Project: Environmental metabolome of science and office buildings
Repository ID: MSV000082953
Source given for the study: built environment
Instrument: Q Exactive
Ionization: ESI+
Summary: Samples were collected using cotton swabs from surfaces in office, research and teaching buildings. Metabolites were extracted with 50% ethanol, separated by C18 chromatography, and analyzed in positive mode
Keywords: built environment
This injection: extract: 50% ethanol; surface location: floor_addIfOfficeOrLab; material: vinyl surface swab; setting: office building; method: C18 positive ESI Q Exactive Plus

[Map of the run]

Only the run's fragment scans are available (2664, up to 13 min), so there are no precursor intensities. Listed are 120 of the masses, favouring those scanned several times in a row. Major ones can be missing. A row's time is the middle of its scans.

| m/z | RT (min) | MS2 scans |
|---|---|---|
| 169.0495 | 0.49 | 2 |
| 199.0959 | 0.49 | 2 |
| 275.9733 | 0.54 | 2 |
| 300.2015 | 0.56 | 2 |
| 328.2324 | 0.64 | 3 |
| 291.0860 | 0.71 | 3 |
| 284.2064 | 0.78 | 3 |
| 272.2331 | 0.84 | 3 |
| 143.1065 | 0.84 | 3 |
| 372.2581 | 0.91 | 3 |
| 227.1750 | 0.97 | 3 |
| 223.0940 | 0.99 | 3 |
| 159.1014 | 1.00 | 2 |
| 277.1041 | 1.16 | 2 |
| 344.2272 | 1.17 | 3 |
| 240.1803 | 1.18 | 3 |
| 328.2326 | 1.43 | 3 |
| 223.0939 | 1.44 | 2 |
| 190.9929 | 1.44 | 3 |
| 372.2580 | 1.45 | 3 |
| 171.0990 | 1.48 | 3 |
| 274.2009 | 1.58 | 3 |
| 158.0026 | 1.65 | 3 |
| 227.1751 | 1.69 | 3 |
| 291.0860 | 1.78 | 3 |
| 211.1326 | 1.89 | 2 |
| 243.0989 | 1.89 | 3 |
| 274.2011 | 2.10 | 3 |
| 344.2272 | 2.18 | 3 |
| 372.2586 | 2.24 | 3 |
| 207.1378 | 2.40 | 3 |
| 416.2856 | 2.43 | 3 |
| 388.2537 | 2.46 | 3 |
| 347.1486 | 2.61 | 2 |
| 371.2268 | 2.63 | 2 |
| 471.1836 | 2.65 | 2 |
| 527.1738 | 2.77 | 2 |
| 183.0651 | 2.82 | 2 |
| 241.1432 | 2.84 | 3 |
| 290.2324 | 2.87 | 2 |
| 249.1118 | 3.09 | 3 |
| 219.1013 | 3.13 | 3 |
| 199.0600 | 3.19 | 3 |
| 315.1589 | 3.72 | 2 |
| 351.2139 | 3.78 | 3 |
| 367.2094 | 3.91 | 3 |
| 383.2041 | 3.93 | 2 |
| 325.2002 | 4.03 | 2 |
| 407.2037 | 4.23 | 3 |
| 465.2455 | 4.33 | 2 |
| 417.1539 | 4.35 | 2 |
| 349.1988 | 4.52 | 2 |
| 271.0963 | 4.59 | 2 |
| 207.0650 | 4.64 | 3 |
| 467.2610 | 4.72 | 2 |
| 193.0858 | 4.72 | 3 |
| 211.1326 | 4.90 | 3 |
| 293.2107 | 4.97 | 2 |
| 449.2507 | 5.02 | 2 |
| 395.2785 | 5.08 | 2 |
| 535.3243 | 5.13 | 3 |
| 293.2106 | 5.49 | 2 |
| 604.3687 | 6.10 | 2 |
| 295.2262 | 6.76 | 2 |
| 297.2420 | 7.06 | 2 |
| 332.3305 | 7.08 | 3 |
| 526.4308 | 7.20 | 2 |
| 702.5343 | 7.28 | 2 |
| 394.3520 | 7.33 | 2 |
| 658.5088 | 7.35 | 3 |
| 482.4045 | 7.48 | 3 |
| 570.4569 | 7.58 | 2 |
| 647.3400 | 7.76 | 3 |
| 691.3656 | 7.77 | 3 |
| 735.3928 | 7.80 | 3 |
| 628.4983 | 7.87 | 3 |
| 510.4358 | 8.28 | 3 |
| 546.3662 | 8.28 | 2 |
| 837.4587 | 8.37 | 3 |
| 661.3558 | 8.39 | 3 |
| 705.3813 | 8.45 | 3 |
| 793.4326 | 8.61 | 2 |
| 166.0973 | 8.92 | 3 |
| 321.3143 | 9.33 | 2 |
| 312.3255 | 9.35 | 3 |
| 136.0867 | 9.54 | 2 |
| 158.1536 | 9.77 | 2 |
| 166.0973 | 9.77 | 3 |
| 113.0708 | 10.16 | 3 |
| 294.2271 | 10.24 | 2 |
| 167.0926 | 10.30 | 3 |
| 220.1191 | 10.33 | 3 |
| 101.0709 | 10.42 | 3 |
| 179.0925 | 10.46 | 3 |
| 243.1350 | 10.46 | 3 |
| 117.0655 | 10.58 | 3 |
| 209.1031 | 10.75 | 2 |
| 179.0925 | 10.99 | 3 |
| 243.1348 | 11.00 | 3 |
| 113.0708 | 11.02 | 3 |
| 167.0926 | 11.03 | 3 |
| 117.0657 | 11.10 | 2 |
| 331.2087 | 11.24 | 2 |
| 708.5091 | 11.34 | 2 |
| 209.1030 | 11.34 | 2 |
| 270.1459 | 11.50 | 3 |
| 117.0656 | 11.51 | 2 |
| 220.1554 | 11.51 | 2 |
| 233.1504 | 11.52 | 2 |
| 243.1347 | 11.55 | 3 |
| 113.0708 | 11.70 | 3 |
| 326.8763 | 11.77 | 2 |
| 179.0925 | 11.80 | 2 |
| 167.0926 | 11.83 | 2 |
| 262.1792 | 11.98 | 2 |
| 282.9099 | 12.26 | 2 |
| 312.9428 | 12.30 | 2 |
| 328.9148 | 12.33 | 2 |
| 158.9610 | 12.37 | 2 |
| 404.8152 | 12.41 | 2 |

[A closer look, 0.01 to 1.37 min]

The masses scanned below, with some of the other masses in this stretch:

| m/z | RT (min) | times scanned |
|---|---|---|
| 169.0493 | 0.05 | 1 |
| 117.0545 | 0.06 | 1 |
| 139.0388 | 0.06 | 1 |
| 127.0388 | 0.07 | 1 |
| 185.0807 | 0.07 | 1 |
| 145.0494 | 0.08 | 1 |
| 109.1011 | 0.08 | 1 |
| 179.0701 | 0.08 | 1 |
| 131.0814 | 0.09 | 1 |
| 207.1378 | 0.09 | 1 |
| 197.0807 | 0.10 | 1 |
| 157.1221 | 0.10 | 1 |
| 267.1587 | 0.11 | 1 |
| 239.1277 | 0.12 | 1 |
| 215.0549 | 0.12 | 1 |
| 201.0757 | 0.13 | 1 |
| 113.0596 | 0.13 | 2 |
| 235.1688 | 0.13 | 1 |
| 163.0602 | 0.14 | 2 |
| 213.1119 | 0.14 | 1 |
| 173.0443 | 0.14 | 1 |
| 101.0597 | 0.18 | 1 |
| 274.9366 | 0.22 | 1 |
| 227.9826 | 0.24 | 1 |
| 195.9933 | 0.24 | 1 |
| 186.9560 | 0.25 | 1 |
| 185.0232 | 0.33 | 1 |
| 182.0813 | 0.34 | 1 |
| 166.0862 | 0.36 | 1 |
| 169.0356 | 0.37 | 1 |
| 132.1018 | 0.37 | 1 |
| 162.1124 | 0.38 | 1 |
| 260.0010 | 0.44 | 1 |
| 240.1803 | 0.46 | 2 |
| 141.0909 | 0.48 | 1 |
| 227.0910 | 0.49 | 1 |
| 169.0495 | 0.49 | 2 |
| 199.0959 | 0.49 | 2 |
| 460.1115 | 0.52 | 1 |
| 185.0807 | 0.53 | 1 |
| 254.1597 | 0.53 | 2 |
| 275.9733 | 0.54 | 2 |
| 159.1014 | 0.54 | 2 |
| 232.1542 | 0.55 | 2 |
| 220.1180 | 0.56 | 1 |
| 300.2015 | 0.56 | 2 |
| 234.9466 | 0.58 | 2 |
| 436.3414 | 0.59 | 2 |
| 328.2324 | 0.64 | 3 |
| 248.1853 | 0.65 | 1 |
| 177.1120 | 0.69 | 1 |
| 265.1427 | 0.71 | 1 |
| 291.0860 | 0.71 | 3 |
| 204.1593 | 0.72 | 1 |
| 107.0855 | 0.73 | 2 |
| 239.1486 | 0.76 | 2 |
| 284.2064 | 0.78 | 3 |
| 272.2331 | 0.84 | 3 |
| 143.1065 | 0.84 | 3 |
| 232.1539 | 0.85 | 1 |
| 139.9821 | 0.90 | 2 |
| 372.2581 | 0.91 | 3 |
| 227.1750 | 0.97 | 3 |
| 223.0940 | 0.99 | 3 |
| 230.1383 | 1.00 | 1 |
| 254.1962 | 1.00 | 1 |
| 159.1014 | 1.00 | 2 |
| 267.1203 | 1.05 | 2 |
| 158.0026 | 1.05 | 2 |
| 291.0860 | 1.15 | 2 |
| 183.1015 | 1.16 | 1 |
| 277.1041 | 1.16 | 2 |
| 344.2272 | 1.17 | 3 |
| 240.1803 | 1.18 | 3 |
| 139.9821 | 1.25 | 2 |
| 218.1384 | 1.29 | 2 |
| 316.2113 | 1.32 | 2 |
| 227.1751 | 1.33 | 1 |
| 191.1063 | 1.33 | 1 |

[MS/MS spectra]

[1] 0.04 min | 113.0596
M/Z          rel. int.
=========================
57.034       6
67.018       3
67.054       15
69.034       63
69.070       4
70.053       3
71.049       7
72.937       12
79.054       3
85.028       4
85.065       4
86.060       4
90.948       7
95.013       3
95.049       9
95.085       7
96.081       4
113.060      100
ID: The ion is C6H9O2+.
Annotated peaks: 113.060 precursor; 95.049 C6H7O+ loss of H2O; 85.065 C5H9O+ loss of CO; 85.028 C4H5O2+ loss of C2H4; 71.049 C4H7O+ loss of C2H2O; 69.070 C5H9+ loss of CO2; 69.034 C4H5O+ loss of C2H4O; 67.054 C5H7+ loss of CH2O2; 67.018 C4H3O+ loss of C2H6O; 57.034 C3H5O+ loss of C3H4O
Structure candidates for C6H10O3 [M+H-H2O]+, most likely first: 0.14 (Hydroxyethyl)methacrylate, C=C(C)C(=O)OCCO; 0.86 other

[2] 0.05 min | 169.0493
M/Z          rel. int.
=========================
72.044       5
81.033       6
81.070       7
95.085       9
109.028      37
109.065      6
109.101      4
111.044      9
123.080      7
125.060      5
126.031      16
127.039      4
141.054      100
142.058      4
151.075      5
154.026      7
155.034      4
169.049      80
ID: C8H9O4+; most likely C8H8O4 as [M+H]+. No structure assigned.
Annotated peaks: 169.049 precursor; 141.054 C7H9O3+ loss of CO; 126.031 C6H6O3+•; 125.060 C7H9O2+ loss of CO2; 111.044 C6H7O2+ loss of C2H2O2; 109.028 C6H5O2+ loss of C2H4O2; 81.070 C6H9+ loss of C2O4; 81.033 C5H5O+ loss of C3H4O3

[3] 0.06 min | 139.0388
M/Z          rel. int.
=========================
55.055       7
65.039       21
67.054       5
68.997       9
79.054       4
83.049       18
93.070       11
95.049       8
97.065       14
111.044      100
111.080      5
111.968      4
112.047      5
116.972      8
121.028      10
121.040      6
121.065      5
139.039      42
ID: The ion is C7H7O3+.
Annotated peaks: 139.039 precursor; 121.028 C7H5O2+ loss of H2O; 111.044 C6H7O2+ loss of CO; 95.049 C6H7O+ loss of CO2; 83.049 C5H7O+ loss of C2O2; 68.997 C3HO2+ loss of C4H6O; 67.054 C5H7+ loss of C2O3; 65.039 C5H5+ loss of C2H2O3; 55.055 C4H7+ loss of C3O3

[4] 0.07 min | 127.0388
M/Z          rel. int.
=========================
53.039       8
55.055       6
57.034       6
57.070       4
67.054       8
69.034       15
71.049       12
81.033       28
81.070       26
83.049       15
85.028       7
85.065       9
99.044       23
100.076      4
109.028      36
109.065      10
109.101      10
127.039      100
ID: The ion is C6H7O3+.
Annotated peaks: 127.039 precursor; 109.028 C6H5O2+ loss of H2O; 99.044 C5H7O2+ loss of CO; 85.028 C4H5O2+ loss of C2H2O; 83.049 C5H7O+ loss of CO2; 81.033 C5H5O+ loss of CH2O2; 71.049 C4H7O+ loss of C2O2; 69.034 C4H5O+ loss of C2H2O2; 57.034 C3H5O+ loss of C3H2O2; 55.055 C4H7+ loss of C2O3; 53.039 C4H5+ loss of C2H2O3

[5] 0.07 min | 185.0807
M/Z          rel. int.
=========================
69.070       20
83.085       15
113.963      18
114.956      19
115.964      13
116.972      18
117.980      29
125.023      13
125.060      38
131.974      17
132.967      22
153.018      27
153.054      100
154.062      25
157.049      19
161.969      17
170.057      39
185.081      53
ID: C9H13O4+; most likely C9H12O4 as [M+H]+. No structure assigned. Likely class: Phenols.
Annotated peaks: 185.081 precursor; 170.057 C8H10O4+•; 157.049 C7H9O4+ loss of C2H4; 154.062 C8H10O3+•; 153.054 C8H9O3+ loss of CH4O; 125.060 C7H9O2+ loss of C2H4O2; 125.023 C6H5O3+ loss of C3H8O; 83.085 C6H11+; 69.070 C5H9+

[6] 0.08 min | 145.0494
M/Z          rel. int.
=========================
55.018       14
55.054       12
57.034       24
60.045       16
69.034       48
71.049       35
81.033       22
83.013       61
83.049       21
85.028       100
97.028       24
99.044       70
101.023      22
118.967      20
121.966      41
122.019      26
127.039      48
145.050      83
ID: The ion is C6H9O4+.
Annotated peaks: 145.050 precursor; 127.039 C6H7O3+ loss of H2O; 101.023 C4H5O3+ loss of C2H4O; 99.044 C5H7O2+ loss of CH2O2; 97.028 C5H5O2+ loss of CH4O2; 85.028 C4H5O2+ loss of C2H4O2; 83.049 C5H7O+ loss of CH2O3; 83.013 C4H3O2+ loss of C2H6O2; 81.033 C5H5O+ loss of CH2O2 + H2O; 71.049 C4H7O+ loss of C2H2O3; 69.034 C4H5O+ loss of C2H4O3; 57.034 C3H5O+ loss of C3H4O3; 55.054 C4H7+ loss of C2H2O4; 55.018 C3H3O+ loss of C3H6O3

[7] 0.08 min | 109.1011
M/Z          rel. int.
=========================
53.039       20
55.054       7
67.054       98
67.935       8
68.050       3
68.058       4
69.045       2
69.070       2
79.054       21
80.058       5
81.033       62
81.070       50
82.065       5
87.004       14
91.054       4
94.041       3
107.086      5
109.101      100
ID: The ion is C8H13+.
Annotated peaks: 109.101 precursor; 81.070 C6H9+ loss of C2H4; 79.054 C6H7+ loss of C2H6; 67.054 C5H7+ loss of C3H6; 55.054 C4H7+ loss of C4H6; 53.039 C4H5+ loss of C4H8

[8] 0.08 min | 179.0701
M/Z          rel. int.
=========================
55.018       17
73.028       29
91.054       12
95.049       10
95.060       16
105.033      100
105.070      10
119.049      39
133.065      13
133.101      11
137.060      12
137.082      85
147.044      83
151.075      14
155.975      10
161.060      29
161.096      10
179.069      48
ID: The ion is C10H11O3+.
Annotated peaks: 179.069 precursor; 161.060 C10H9O2+ loss of H2O; 151.075 C9H11O2+ loss of CO; 147.044 C9H7O2+ loss of CH4O; 137.060 C8H9O2+ loss of C2H2O; 133.065 C9H9O+ loss of CH2O2; 119.049 C8H7O+ loss of C2H4O2; 105.070 C8H9+ loss of C2H2O3; 105.033 C7H5O+ loss of C3H6O2; 95.049 C6H7O+ loss of C4H4O2; 91.054 C7H7+ loss of C3H4O3; 73.028 C3H5O2+; 55.018 C3H3O+

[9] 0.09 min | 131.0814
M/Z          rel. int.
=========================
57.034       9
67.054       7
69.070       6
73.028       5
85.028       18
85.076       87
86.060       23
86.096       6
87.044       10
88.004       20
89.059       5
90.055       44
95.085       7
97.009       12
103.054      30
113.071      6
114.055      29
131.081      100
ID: The ion is C5H11N2O2+.
Annotated peaks: 131.081 precursor; 114.055 C5H8NO2+ loss of NH3; 113.071 C5H9N2O+ loss of H2O; 90.055 C3H8NO2+ loss of C2H3N; 89.059 C4H9O2+ loss of CH2N2; 87.044 C4H7O2+ loss of CH4N2; 86.060 C4H8NO+ loss of CH3NO; 85.076 C4H9N2+ loss of CH2O2; 85.028 C4H5O2+ loss of CH6N2; 73.028 C3H5O2+ loss of C2H6N2; 57.034 C3H5O+ loss of C2H6N2O

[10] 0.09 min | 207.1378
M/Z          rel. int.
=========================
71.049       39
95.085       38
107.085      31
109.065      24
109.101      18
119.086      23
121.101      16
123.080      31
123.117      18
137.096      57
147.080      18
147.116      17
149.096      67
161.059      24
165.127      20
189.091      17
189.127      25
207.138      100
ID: The ion is C13H19O2+.
Annotated peaks: 207.138 precursor; 189.127 C13H17O+ loss of H2O; 165.127 C11H17O+ loss of C2H2O; 149.096 C10H13O+ loss of C3H6O; 147.116 C11H15+ loss of C2H4O2; 147.080 C10H11O+ loss of C3H8O; 137.096 C9H13O+ loss of C4H6O; 123.117 C9H15+ loss of C4H4O2; 123.080 C8H11O+ loss of C5H8O; 121.101 C9H13+ loss of C4H6O2; 119.086 C9H11+ loss of C4H8O2; 109.101 C8H13+ loss of C5H6O2; 109.065 C7H9O+ loss of C6H10O; 107.085 C8H11+; 95.085 C7H11+; 71.049 C4H7O+

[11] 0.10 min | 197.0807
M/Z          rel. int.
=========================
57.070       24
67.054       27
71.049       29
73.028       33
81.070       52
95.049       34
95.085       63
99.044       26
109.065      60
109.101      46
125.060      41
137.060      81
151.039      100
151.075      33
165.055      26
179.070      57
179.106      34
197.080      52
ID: C10H13O4+; most likely C10H12O4 as [M+H]+. No structure assigned.
Annotated peaks: 197.080 precursor; 179.070 C10H11O3+ loss of H2O; 165.055 C9H9O3+ loss of CH4O; 151.075 C9H11O2+ loss of CH2O2; 151.039 C8H7O3+ loss of C2H6O; 137.060 C8H9O2+ loss of C2H4O2; 125.060 C7H9O2+ loss of C3H4O2; 109.101 C8H13+ loss of C2O4; 109.065 C7H9O+ loss of C3H4O3; 99.044 C5H7O2+ loss of C5H6O2; 95.085 C7H11+; 95.049 C6H7O+; 81.070 C6H9+; 73.028 C3H5O2+; 71.049 C4H7O+; 67.054 C5H7+; 57.070 C4H9+

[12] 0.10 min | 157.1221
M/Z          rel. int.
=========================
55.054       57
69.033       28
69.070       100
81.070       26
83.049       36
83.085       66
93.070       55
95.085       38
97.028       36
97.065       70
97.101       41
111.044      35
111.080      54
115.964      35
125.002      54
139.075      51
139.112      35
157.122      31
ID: C9H17O2+; most likely C9H16O2 as [M+H]+. No structure assigned. Likely class: Lactones.
Annotated peaks: 157.122 precursor; 139.112 C9H15O+ loss of H2O; 111.080 C7H11O+ loss of C2H6O; 97.101 C7H13+ loss of C2H4O2; 97.065 C6H9O+ loss of C3H8O; 95.085 C7H11+ loss of C2H6O2; 93.070 C7H9+; 83.085 C6H11+ loss of C3H6O2; 83.049 C5H7O+ loss of C4H10O; 81.070 C6H9+ loss of C3H8O2; 69.070 C5H9+ loss of C4H8O2; 69.033 C4H5O+ loss of C5H12O; 55.054 C4H7+
Structure candidates for C9H16O2 [M+H]+, most likely first: 0.07 Hept-trans-2-en-1-yl acetate, CCCCC=CCOC(C)=O; 0.06 hex-2-en-1-yl propanoate, CCCC=CCOC(=O)CC; 0.04 Delta-nonalactone, CCCCC1CCCC(=O)O1; 0.03 Allyl hexanoate, C=CCOC(=O)CCCCC; 0.80 other

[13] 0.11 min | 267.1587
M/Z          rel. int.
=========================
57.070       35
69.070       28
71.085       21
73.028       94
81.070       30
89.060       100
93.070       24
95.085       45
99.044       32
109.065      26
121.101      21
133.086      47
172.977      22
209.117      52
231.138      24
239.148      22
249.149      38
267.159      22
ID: The ion is C15H23O4+.
Annotated peaks: 267.159 precursor; 249.149 C15H21O3+ loss of H2O; 231.138 C15H19O2+ loss of 2 H2O; 209.117 C12H17O3+ loss of C3H6O; 121.101 C9H13+; 109.065 C7H9O+; 99.044 C5H7O2+; 95.085 C7H11+; 93.070 C7H9+; 81.070 C6H9+; 73.028 C3H5O2+; 71.085 C5H11+; 69.070 C5H9+; 57.070 C4H9+

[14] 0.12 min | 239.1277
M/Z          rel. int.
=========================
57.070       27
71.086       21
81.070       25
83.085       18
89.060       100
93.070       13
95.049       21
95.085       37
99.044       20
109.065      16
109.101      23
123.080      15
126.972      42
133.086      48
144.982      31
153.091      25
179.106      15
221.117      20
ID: C13H19O4+; most likely C13H18O4 as [M+H]+. No structure assigned.
Annotated peaks: 221.117 C13H17O3+ loss of H2O; 179.106 C11H15O2+ loss of C2H4O2; 153.091 C9H13O2+ loss of C4H6O2; 133.086 C6H13O3+; 123.080 C8H11O+; 109.101 C8H13+; 109.065 C7H9O+; 99.044 C5H7O2+; 95.085 C7H11+; 95.049 C6H7O+; 93.070 C7H9+; 89.060 C4H9O2+; 83.085 C6H11+; 81.070 C6H9+; 71.086 C5H11+; 57.070 C4H9+

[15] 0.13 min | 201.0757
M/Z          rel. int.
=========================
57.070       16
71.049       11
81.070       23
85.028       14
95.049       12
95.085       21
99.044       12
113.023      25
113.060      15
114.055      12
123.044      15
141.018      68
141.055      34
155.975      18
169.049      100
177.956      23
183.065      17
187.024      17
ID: The ion is C9H13O5+.
Annotated peaks: 183.065 C9H11O4+ loss of H2O; 169.049 C8H9O4+ loss of CH4O; 141.055 C7H9O3+ loss of C2H4O2; 141.018 C6H5O4+ loss of C3H8O; 123.044 C7H7O2+ loss of C2H6O3; 113.060 C6H9O2+ loss of C3H4O3; 113.023 C5H5O3+ loss of C4H8O2; 99.044 C5H7O2+; 95.085 C7H11+; 95.049 C6H7O+; 85.028 C4H5O2+; 81.070 C6H9+; 71.049 C4H7O+; 57.070 C4H9+

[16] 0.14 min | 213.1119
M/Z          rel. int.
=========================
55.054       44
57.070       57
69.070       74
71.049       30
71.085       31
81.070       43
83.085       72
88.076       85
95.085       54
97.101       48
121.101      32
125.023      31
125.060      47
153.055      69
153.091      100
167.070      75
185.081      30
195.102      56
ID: C11H17O4+; most likely C11H16O4 as [M+H]+. No structure assigned.
Annotated peaks: 195.102 C11H15O3+ loss of H2O; 185.081 C9H13O4+ loss of C2H4; 167.070 C9H11O3+ loss of C2H6O; 153.091 C9H13O2+ loss of C2H4O2; 153.055 C8H9O3+ loss of C3H8O; 125.060 C7H9O2+ loss of C4H8O2; 125.023 C6H5O3+ loss of C5H12O; 121.101 C9H13+ loss of C2H4O4; 97.101 C7H13+; 95.085 C7H11+; 83.085 C6H11+; 81.070 C6H9+; 71.085 C5H11+; 71.049 C4H7O+; 69.070 C5H9+; 57.070 C4H9+; 55.054 C4H7+

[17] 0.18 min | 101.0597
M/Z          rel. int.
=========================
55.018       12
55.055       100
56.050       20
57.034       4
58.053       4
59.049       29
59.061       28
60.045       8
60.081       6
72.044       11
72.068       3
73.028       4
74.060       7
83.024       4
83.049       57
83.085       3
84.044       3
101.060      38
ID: C5H9O2+; most likely C5H8O2 as [M+H]+. No structure assigned.
Annotated peaks: 101.060 precursor; 83.049 C5H7O+ loss of H2O; 73.028 C3H5O2+ loss of C2H4; 59.049 C3H7O+ loss of C2H2O; 55.055 C4H7+ loss of CH2O2; 55.018 C3H3O+ loss of C2H6O
Structure candidates for C5H8O2 [M+H]+, most likely first: 0.24 5-valerolactone, O=C1CCCCO1; 0.11 pent-2-enoic acid, CCC=CC(=O)O; 0.03 4-ethyloxetan-2-one, CCC1CC(=O)O1; 0.03 Cyclobutanecarboxylic acid, O=C(O)C1CCC1; 0.59 other

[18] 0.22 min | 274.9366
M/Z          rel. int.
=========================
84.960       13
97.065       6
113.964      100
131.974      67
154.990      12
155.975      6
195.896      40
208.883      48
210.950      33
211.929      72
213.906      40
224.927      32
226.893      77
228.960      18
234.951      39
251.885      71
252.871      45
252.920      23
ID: Likely inorganic or metal-containing ion.

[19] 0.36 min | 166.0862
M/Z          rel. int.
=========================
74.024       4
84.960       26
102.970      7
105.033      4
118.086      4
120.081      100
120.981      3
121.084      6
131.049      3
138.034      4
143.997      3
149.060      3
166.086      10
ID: The ion is C9H12NO2+. Likely class: Carboxylic acids and derivatives.
Annotated peaks: 166.086 precursor; 120.081 C8H10N+ loss of CH2O2

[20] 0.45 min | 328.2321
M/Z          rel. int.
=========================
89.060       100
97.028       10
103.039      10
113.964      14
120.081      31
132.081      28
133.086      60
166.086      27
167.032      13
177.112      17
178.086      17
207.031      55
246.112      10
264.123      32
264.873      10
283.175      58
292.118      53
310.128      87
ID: The ion is C14H34NO7+. Likely class: Organooxygen compounds.
Annotated peaks: 283.175 C12H27O7+ loss of C2H7N; 177.112 C8H17O4+; 166.086 C9H12NO2+; 133.086 C6H13O3+; 103.039 C4H7O3+; 97.028 C5H5O2+; 89.060 C4H9O2+

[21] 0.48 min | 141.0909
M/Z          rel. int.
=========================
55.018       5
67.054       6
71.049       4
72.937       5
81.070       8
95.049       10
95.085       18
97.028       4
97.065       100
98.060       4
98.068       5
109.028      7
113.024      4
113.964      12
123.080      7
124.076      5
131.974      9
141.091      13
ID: The ion is C8H13O2+.
Annotated peaks: 141.091 precursor; 123.080 C8H11O+ loss of H2O; 97.065 C6H9O+ loss of C2H4O; 95.085 C7H11+ loss of CH2O2; 95.049 C6H7O+ loss of C2H6O; 81.070 C6H9+ loss of C2H4O2; 71.049 C4H7O+ loss of C4H6O; 67.054 C5H7+ loss of C3H6O2; 55.018 C3H3O+ loss of C5H10O

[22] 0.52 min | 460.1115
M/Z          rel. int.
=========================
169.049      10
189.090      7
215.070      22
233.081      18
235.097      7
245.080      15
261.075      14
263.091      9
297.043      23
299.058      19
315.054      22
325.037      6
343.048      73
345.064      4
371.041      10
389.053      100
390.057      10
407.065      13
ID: Tentative formulas, best first: C17H23N3O10P+ 0.08. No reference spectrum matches.

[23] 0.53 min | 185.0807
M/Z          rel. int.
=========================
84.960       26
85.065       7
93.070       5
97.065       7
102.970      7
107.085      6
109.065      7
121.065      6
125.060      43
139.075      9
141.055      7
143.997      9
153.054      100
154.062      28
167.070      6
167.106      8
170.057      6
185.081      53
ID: The ion is C9H13O4+.
Annotated peaks: 185.081 precursor; 167.070 C9H11O3+ loss of H2O; 154.062 C8H10O3+•; 153.054 C8H9O3+ loss of CH4O; 141.055 C7H9O3+ loss of C2H4O; 139.075 C8H11O2+ loss of CH2O2; 125.060 C7H9O2+ loss of C2H4O2; 121.065 C8H9O+ loss of CH2O2 + H2O; 109.065 C7H9O+ loss of C2H4O3; 107.085 C8H11+ loss of CH2O4; 97.065 C6H9O+ loss of C3H4O3; 93.070 C7H9+ loss of C2H4O4; 85.065 C5H9O+

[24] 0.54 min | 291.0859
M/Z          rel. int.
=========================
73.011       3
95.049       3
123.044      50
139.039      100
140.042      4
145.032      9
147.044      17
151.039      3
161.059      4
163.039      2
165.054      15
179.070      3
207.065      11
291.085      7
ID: epicatechin, C15H14O6, [M+H]+, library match (level 2). SMILES Oc1cc(O)c2c(c1)OC(c1ccc(O)c(O)c1)C(O)C2 The isomer 3`,4,4`,5,7-Pentahydroxyflavan (Oc1cc(O)c2c(c1)OC(c1ccc(O)c(O)c1)CC2O) fits about as well. Belongs to Phenylpropanoids and polyketides / Flavonoids.
Annotated peaks: 291.085 precursor; 207.065 C11H11O4+ loss of C4H4O2; 179.070 C10H11O3+; 165.054 C9H9O3+; 163.039 C9H7O3+; 161.059 C10H9O2+; 151.039 C8H7O3+; 147.044 C9H7O2+; 139.039 C7H7O3+; 123.044 C7H7O2+; 95.049 C6H7O+

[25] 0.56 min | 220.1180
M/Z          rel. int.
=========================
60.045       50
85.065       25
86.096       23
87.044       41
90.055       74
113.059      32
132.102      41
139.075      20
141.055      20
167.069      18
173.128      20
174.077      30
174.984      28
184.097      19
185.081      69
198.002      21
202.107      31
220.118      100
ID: The ion is C9H18NO5+.
Annotated peaks: 220.118 precursor; 202.107 C9H16NO4+ loss of H2O; 185.081 C9H13O4+ loss of H2O + NH3; 184.097 C9H14NO3+ loss of 2 H2O; 167.069 C9H11O3+ loss of 2 H2O + NH3; 141.055 C7H9O3+; 139.075 C8H11O2+; 132.102 C6H14NO2+ loss of C3H4O3; 113.059 C6H9O2+; 90.055 C3H8NO2+; 87.044 C4H7O2+; 86.096 C5H12N+; 85.065 C5H9O+; 60.045 C2H6NO+

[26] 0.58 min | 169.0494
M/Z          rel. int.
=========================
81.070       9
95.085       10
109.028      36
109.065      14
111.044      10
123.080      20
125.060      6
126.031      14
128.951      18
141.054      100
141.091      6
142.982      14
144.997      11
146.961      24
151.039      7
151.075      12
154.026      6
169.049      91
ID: C8H9O4+; most likely C8H8O4 as [M+H]+. No structure assigned.
Annotated peaks: 169.049 precursor; 151.039 C8H7O3+ loss of H2O; 141.054 C7H9O3+ loss of CO; 126.031 C6H6O3+•; 125.060 C7H9O2+ loss of CO2; 111.044 C6H7O2+ loss of C2H2O2; 109.028 C6H5O2+ loss of C2H4O2; 81.070 C6H9+ loss of C2O4
Structure candidates for C8H8O4 [M+H]+, most likely first: 0.18 2,6-Dimethoxyquinone, COC1=CC(=O)C=C(OC)C1=O; 0.14 2,5-Dimethoxy-1,4-benzoquinone, COC1=CC(=O)C(OC)=CC1=O; 0.05 4,5-dimethoxycyclohexa-3,5-diene-1,2-dione, COC1=CC(=O)C(=O)C=C1OC; 0.04 3,5-dimethoxycyclohexa-3,5-diene-1,2-dione, COC1=CC(=O)C(=O)C(OC)=C1; 0.59 other

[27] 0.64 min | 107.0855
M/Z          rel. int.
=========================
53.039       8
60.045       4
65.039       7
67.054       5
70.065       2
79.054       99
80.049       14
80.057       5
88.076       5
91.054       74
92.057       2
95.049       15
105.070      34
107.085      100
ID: The ion is C8H11+. Possibly formed in the source.
Annotated peaks: 107.085 precursor; 91.054 C7H7+ loss of CH4; 79.054 C6H7+ loss of C2H4; 67.054 C5H7+ loss of C3H4; 65.039 C5H5+ loss of C3H6; 53.039 C4H5+ loss of C4H6

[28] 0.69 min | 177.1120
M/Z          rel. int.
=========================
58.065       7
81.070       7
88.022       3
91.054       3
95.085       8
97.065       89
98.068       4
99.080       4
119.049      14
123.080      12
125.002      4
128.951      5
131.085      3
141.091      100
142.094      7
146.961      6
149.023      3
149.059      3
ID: C8H17O4+; most likely C8H16O4 as [M+H]+. No structure assigned.
Annotated peaks: 141.091 C8H13O2+ loss of 2 H2O; 123.080 C8H11O+ loss of 3 H2O; 97.065 C6H9O+; 95.085 C7H11+; 81.070 C6H9+
Structure candidates for C8H16O4 [M+H]+, most likely first: 0.18 CC(O)C1(O)CCC(O)OC1C (in silico); 0.04 2,3-Dihydropyrenophorolic acid, CC(O)CCC(O)CCC(=O)O; 0.78 other

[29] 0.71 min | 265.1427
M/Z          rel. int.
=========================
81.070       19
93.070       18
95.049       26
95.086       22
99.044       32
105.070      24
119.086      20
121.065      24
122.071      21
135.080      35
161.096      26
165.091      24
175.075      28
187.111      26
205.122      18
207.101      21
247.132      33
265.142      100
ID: The ion is C15H21O4+.
Annotated peaks: 265.142 precursor; 247.132 C15H19O3+ loss of H2O; 207.101 C12H15O3+ loss of C3H6O; 205.122 C13H17O2+ loss of C2H4O2; 187.111 C13H15O+ loss of C2H6O3; 175.075 C11H11O2+ loss of C4H10O2; 165.091 C10H13O2+; 161.096 C11H13O+; 135.080 C9H11O+; 121.065 C8H9O+; 119.086 C9H11+; 105.070 C8H9+; 99.044 C5H7O2+; 95.086 C7H11+; 95.049 C6H7O+; 93.070 C7H9+; 81.070 C6H9+

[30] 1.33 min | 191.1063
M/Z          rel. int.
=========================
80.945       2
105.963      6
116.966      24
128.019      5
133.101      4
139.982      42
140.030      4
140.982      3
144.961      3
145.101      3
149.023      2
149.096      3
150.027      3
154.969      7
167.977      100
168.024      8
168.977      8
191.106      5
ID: Tentative composition C12H15O2+. The call may need more than this one scan. Much of the strong signal is not assigned to this ion.

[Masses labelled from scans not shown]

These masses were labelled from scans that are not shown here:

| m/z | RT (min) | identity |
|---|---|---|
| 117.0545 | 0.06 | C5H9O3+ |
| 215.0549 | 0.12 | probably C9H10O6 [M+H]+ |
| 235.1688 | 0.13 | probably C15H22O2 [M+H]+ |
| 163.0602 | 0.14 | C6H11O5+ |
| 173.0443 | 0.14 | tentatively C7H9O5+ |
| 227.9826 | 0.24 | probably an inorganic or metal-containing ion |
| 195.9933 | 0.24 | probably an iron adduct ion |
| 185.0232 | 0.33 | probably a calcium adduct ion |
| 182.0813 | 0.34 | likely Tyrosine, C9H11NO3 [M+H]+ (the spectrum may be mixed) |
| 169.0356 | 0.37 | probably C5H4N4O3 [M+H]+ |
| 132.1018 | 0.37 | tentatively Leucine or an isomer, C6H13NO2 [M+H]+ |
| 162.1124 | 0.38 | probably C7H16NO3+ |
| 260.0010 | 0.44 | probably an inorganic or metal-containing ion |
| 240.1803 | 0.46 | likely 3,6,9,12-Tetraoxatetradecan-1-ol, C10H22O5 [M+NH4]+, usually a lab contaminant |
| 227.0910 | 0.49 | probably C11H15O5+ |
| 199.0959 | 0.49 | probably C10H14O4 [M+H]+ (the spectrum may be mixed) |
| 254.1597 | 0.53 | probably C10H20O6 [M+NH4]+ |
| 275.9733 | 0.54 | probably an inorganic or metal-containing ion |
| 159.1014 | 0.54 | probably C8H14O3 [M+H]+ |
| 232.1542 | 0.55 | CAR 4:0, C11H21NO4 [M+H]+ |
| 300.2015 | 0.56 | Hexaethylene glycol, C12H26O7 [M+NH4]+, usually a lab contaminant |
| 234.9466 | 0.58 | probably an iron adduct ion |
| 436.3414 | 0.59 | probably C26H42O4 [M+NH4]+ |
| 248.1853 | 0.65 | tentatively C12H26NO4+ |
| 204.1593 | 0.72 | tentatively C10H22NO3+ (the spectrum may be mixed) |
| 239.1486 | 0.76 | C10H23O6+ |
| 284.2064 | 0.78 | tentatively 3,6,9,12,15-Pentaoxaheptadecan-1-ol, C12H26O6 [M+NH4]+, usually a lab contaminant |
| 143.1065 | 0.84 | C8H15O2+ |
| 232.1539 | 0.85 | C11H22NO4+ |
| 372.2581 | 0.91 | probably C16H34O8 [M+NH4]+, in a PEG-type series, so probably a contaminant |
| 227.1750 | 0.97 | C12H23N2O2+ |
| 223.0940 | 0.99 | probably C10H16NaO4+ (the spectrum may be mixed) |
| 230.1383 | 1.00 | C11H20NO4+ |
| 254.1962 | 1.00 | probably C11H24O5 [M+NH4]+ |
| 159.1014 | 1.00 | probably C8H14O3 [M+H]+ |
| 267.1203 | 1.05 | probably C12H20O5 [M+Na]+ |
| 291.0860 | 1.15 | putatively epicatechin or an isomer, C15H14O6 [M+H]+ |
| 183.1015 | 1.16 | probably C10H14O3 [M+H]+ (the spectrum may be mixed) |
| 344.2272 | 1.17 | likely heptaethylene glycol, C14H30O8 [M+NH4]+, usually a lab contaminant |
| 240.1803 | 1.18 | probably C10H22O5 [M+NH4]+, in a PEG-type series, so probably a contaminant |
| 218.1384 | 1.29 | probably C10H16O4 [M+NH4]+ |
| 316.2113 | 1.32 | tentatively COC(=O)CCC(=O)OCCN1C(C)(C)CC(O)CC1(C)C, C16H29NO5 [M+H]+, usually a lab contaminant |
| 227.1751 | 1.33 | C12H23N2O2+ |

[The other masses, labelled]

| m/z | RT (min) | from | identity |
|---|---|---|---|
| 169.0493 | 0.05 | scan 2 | probably C8H8O4 [M+H]+ |
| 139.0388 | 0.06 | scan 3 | C7H7O3+ |
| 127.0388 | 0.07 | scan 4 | C6H7O3+ |
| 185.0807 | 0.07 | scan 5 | probably C9H12O4 [M+H]+ |
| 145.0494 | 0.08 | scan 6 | C6H9O4+ |
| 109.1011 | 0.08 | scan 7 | C8H13+ |
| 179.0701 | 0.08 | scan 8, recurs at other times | C10H11O3+ (perhaps background, or a peak's tail) |
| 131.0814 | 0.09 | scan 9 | C5H11N2O2+ |
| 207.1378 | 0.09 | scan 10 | C13H19O2+ |
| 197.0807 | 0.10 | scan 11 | probably C10H12O4 [M+H]+ |
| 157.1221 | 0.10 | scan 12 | probably C9H16O2 [M+H]+ |
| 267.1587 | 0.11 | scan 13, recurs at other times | C15H23O4+ (perhaps background, or a peak's tail) |
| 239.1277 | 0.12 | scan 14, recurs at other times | probably C13H18O4 [M+H]+ (perhaps background, or a peak's tail) |
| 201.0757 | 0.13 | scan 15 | C9H13O5+ |
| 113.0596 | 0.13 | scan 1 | C6H9O2+ |
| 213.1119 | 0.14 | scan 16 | probably C11H16O4 [M+H]+ |
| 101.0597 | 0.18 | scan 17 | probably C5H8O2 [M+H]+ |
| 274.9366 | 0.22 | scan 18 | probably an inorganic or metal-containing ion |
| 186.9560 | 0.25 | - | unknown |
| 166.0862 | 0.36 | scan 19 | C9H12NO2+ |
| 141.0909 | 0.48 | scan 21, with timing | probably [M+H-H2O]+ of the molecule that gives 159.1014 (C8H14O3) |
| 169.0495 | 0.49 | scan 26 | probably C8H8O4 [M+H]+ |
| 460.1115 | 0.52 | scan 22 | unknown |
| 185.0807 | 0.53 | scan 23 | C9H13O4+ |
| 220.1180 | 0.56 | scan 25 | C9H18NO5+ |
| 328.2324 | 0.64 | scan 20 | C14H34NO7+, in a PEG-type series, so probably a contaminant |
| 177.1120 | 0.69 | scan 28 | probably C8H16O4 [M+H]+ |
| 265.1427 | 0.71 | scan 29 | C15H21O4+ |
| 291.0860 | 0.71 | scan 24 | putatively epicatechin or an isomer, C15H14O6 [M+H]+ |
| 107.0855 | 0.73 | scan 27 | C8H11+ |
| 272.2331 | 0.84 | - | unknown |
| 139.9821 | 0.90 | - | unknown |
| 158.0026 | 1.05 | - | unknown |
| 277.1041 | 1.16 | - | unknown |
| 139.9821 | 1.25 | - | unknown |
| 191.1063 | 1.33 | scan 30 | tentatively C12H15O2+ (the spectrum may be mixed) |

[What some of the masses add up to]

- At 0.54 min, 2 masses probably come from one molecule, C8H14O3: 159.1014 [M+H]+ and 141.0909 [M+H-H2O]+.